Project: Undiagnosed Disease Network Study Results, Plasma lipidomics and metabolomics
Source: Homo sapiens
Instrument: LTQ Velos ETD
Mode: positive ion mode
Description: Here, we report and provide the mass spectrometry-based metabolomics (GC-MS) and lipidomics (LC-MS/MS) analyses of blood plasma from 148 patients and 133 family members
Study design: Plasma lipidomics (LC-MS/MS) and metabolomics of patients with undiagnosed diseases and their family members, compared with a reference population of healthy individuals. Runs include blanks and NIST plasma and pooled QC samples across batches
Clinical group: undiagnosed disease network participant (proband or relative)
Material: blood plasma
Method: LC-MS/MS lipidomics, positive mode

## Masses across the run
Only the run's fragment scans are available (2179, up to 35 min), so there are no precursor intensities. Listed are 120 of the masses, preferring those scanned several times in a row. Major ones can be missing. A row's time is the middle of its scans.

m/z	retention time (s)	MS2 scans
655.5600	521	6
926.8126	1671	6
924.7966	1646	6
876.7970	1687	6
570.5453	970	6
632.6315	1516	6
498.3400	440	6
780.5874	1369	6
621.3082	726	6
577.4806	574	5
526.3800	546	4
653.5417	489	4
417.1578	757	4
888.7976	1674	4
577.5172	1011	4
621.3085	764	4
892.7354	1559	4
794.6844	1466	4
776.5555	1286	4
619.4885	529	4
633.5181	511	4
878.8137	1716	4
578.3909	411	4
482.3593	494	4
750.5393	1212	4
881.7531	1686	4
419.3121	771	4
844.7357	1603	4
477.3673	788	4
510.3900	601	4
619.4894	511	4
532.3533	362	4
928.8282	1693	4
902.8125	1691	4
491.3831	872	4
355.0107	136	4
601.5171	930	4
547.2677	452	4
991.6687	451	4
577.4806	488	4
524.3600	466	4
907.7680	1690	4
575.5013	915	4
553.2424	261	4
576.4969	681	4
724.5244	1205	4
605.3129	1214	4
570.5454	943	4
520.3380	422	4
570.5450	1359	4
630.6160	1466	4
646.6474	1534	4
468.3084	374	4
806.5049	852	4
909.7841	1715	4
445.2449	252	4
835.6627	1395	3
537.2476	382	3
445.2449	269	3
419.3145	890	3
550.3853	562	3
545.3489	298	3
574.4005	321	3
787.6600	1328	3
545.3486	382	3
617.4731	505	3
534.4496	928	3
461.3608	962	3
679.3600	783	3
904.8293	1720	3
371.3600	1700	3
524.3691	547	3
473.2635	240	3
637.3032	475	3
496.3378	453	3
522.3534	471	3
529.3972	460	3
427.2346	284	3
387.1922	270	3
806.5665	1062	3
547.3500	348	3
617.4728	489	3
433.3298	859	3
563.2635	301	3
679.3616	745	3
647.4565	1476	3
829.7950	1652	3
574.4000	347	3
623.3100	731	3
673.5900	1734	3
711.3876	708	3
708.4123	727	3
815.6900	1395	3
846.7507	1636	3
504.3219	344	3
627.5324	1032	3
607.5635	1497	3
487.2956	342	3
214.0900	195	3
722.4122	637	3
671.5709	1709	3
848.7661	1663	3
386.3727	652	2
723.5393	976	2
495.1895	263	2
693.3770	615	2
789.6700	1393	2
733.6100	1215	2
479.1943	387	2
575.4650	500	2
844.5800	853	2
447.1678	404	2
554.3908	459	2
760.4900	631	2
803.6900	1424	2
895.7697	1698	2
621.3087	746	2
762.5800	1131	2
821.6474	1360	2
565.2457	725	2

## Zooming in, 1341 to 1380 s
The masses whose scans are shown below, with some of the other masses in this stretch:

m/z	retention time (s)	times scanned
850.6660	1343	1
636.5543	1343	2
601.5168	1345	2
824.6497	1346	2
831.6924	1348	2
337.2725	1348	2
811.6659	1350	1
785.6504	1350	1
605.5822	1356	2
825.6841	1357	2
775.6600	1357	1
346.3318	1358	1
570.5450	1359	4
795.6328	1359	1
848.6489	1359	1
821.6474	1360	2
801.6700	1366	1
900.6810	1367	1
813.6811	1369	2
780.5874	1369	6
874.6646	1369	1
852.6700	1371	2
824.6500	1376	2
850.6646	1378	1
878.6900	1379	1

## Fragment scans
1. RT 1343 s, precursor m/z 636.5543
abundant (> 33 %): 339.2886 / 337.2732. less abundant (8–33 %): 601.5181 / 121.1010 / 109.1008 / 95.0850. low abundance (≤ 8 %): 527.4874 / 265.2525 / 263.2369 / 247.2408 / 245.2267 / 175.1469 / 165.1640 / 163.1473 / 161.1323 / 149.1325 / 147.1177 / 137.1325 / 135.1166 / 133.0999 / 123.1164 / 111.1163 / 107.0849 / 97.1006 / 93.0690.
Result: [M+NH4]+ of DG 18:1_18:2, C39H70O5 (rule-based lipid annotation).
Peak formulas, by exact mass:
95.0850 = C7H11+
97.1006 = C7H13+
109.1008 = C8H13+
121.1010 = C9H13+
123.1164 = C9H15+
135.1166 = C10H15+
149.1325 = C11H17+
161.1323 = C12H17+
245.2267 = C18H29+
263.2369 = C18H31O+
265.2525 = C18H33O+
337.2732 = C21H37O3+
339.2886 = C21H39O3+
601.5181 = C39H69O4+ (H2O + NH3 lost)

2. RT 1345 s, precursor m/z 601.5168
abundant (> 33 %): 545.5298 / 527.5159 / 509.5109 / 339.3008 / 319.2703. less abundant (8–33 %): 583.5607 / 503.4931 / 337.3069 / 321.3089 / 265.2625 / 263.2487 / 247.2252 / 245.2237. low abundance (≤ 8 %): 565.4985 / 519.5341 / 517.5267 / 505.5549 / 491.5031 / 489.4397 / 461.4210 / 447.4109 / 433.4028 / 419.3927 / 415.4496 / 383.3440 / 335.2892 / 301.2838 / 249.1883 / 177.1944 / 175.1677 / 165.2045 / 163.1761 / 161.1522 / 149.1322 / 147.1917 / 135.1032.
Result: Elutes with scan 1, and the two masses fit one molecule, C39H70O5, as [M+NH4]+ there and [M+H-H2O]+ here. So this ion is probably C39H69O4+.

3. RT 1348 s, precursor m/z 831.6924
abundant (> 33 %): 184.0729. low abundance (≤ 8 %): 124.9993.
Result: Best ion formula, uncertain: C47H96N2O7P+. (p = 0.60).
Peak formulas, by exact mass:
184.0729 = C5H15NO4P+

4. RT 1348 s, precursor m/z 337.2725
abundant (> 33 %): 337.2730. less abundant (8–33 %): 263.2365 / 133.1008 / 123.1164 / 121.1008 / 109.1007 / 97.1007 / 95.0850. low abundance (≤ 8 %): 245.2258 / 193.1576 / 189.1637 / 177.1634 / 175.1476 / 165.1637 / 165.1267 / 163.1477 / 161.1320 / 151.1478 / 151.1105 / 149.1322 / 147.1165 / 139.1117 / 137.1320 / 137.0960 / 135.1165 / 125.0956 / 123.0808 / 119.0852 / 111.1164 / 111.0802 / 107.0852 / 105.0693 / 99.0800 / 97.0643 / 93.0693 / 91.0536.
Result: A weak lead: MG 18:2, C21H38O4, [M+H-H2O]+. (p = 0.65).
Peak formulas, by exact mass:
91.0536 = C7H7+
93.0693 = C7H9+
95.0850 = C7H11+
97.0643 = C6H9O+
97.1007 = C7H13+
99.0800 = C6H11O+
105.0693 = C8H9+
107.0852 = C8H11+
109.1007 = C8H13+
111.0802 = C7H11O+
111.1164 = C8H15+
119.0852 = C9H11+
121.1008 = C9H13+
123.1164 = C9H15+
125.0956 = C8H13O+
133.1008 = C10H13+
135.1165 = C10H15+
137.0960 = C9H13O+
137.1320 = C10H17+
139.1117 = C9H15O+
147.1165 = C11H15+
149.1322 = C11H17+
151.1478 = C11H19+
161.1320 = C12H17+
163.1477 = C12H19+
175.1476 = C13H19+
177.1634 = C13H21+
189.1637 = C14H21+
245.2258 = C18H29+ (C3H8O3 lost)
263.2365 = C18H31O+ (C3H6O2 lost)
337.2730 = C21H37O3+ (precursor)

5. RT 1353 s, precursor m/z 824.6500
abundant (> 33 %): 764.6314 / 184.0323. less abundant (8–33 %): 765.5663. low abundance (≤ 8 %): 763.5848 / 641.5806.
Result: Best ion formula, uncertain: C48H91NO7P+. A better scan would help confirm this.

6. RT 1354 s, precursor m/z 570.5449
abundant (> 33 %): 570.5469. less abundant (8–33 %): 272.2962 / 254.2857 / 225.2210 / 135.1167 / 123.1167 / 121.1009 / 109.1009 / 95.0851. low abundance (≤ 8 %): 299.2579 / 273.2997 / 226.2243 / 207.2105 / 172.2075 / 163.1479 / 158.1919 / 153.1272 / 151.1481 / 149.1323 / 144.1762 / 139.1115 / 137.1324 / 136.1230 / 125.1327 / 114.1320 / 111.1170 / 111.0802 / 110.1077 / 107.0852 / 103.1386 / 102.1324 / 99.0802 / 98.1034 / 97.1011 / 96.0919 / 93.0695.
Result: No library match. Formula: undetermined. Fragments with one fitting formula: 163.1479 C12H19+, 153.1272 C10H17O+, 151.1481 C11H19+, 149.1323 C11H17+, 139.1115 C9H15O+, 137.1324 C10H17+, 135.1167 C10H15+, 125.1327 C9H17+, 123.1167 C9H15+, 121.1009 C9H13+, 111.1170 C8H15+, 111.0802 C7H11O+, 109.1009 C8H13+, 107.0852 C8H11+, 97.1011 C7H13+, 95.0851 C7H11+, 93.0695 C7H9+.

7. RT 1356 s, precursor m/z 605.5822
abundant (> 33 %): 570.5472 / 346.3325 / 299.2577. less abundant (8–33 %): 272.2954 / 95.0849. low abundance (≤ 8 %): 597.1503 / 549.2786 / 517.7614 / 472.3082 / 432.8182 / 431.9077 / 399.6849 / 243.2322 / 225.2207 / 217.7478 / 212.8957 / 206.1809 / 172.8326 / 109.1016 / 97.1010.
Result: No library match. Formula: undetermined. Losses from the precursor: H2O + NH3 to 570.5472. Fragments with one fitting formula: 97.1010 C7H13+, 95.0849 C7H11+.

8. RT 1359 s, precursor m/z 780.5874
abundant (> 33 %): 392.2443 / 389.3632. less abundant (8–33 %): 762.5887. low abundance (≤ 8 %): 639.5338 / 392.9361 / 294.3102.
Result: Best ion formula, uncertain: C45H83NO7P+. A better scan would help confirm this.

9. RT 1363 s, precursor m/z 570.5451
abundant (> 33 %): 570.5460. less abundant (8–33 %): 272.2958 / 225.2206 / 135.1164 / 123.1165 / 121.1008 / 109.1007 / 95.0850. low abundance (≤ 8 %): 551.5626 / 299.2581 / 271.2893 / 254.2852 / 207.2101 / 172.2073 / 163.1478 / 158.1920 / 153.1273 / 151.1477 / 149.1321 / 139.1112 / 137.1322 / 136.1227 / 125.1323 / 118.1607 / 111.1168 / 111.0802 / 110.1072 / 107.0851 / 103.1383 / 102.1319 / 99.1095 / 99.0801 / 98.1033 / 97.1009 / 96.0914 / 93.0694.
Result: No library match. Formula: undetermined. Fragments with one fitting formula: 163.1478 C12H19+, 153.1273 C10H17O+, 151.1477 C11H19+, 149.1321 C11H17+, 139.1112 C9H15O+, 137.1322 C10H17+, 135.1164 C10H15+, 125.1323 C9H17+, 123.1165 C9H15+, 121.1008 C9H13+, 111.1168 C8H15+, 111.0802 C7H11O+, 109.1007 C8H13+, 107.0851 C8H11+, 97.1009 C7H13+, 95.0850 C7H11+, 93.0694 C7H9+.

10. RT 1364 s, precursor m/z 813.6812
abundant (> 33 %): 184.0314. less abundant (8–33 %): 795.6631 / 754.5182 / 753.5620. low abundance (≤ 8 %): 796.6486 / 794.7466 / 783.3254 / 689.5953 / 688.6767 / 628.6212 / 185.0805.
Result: A weak lead: SM 42:2;O2, C47H93N2O6P, [M+H]+. A better scan would help confirm this. (p = 0.68)

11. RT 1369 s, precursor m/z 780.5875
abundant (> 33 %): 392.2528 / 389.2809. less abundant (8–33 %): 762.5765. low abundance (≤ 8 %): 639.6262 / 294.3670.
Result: Best ion formula, uncertain: C45H83NO7P+.

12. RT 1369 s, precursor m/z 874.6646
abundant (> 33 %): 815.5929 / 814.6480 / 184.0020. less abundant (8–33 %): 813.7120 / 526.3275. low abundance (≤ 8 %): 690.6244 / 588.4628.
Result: Best ion formula, uncertain: C52H93NO7P+. A better scan would help confirm this. (p = 0.72).
Peak formulas, by exact mass:
526.3275 = C28H49NO6P+
814.6480 = C50H89NO5P+ (C2H4O2 lost)
815.5929 = C49H84O7P+ (C3H9N lost)

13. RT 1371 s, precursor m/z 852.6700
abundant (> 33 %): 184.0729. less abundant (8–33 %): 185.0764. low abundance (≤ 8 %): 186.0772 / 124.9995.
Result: A weak lead: PC O-42:5, C50H92NO7P, [M+H]+. The selected precursor is its M+2 isotope peak. (p = 0.65)

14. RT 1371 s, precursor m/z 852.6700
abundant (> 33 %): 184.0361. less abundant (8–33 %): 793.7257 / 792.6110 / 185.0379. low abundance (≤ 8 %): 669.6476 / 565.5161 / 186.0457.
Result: A weak lead: PC O-42:5, C50H92NO7P, [M+H]+. The selected precursor is its M+2 isotope peak. (p = 0.62)

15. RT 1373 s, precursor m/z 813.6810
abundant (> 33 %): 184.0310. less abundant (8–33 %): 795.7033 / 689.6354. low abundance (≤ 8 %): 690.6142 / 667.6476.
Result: A weak lead: SM 42:2;O2, C47H93N2O6P, [M+H]+. A better scan would help confirm this. (p = 0.70)

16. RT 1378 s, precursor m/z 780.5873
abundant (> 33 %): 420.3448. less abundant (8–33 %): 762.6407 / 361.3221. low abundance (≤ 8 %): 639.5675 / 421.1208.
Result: A weak lead: PE 40:3, C45H84NO8P, [M+H-H2O]+. (p = 0.59).
Peak formulas, by exact mass:
420.3448 = C26H46NO3+

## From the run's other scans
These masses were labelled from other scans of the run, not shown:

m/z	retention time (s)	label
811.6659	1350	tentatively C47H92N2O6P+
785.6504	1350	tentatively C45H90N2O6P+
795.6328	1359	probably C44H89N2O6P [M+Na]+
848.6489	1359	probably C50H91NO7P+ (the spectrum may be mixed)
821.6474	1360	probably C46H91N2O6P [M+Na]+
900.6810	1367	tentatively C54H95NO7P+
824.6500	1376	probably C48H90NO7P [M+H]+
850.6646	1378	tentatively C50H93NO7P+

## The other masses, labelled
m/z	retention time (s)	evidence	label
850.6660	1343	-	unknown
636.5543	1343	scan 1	DG 18:1_18:2, C39H70O5 [M+NH4]+
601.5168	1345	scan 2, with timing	probably [M+H-H2O]+ of the molecule that gives 636.5543 (DG 18:1_18:2)
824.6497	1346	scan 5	tentatively C48H91NO7P+
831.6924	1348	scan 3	tentatively C47H96N2O7P+
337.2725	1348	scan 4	tentatively MG 18:2, C21H38O4 [M+H-H2O]+
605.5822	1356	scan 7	unknown
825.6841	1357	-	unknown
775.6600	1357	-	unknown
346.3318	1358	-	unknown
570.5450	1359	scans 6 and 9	unknown
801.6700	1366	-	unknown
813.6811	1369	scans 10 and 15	tentatively SM 42:2;O2, C47H93N2O6P [M+H]+
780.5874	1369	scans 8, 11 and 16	tentatively PE 40:3, C45H84NO8P [M+H-H2O]+
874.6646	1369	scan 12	tentatively C52H93NO7P+
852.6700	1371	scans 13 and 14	perhaps an isotope peak of C50H93NO7P+
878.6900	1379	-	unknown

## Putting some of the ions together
- At 1343 s, 2 masses probably come from one molecule, DG 18:1_18:2 (C39H70O5): 636.5543 [M+NH4]+ and 601.5168 [M+H-H2O]+.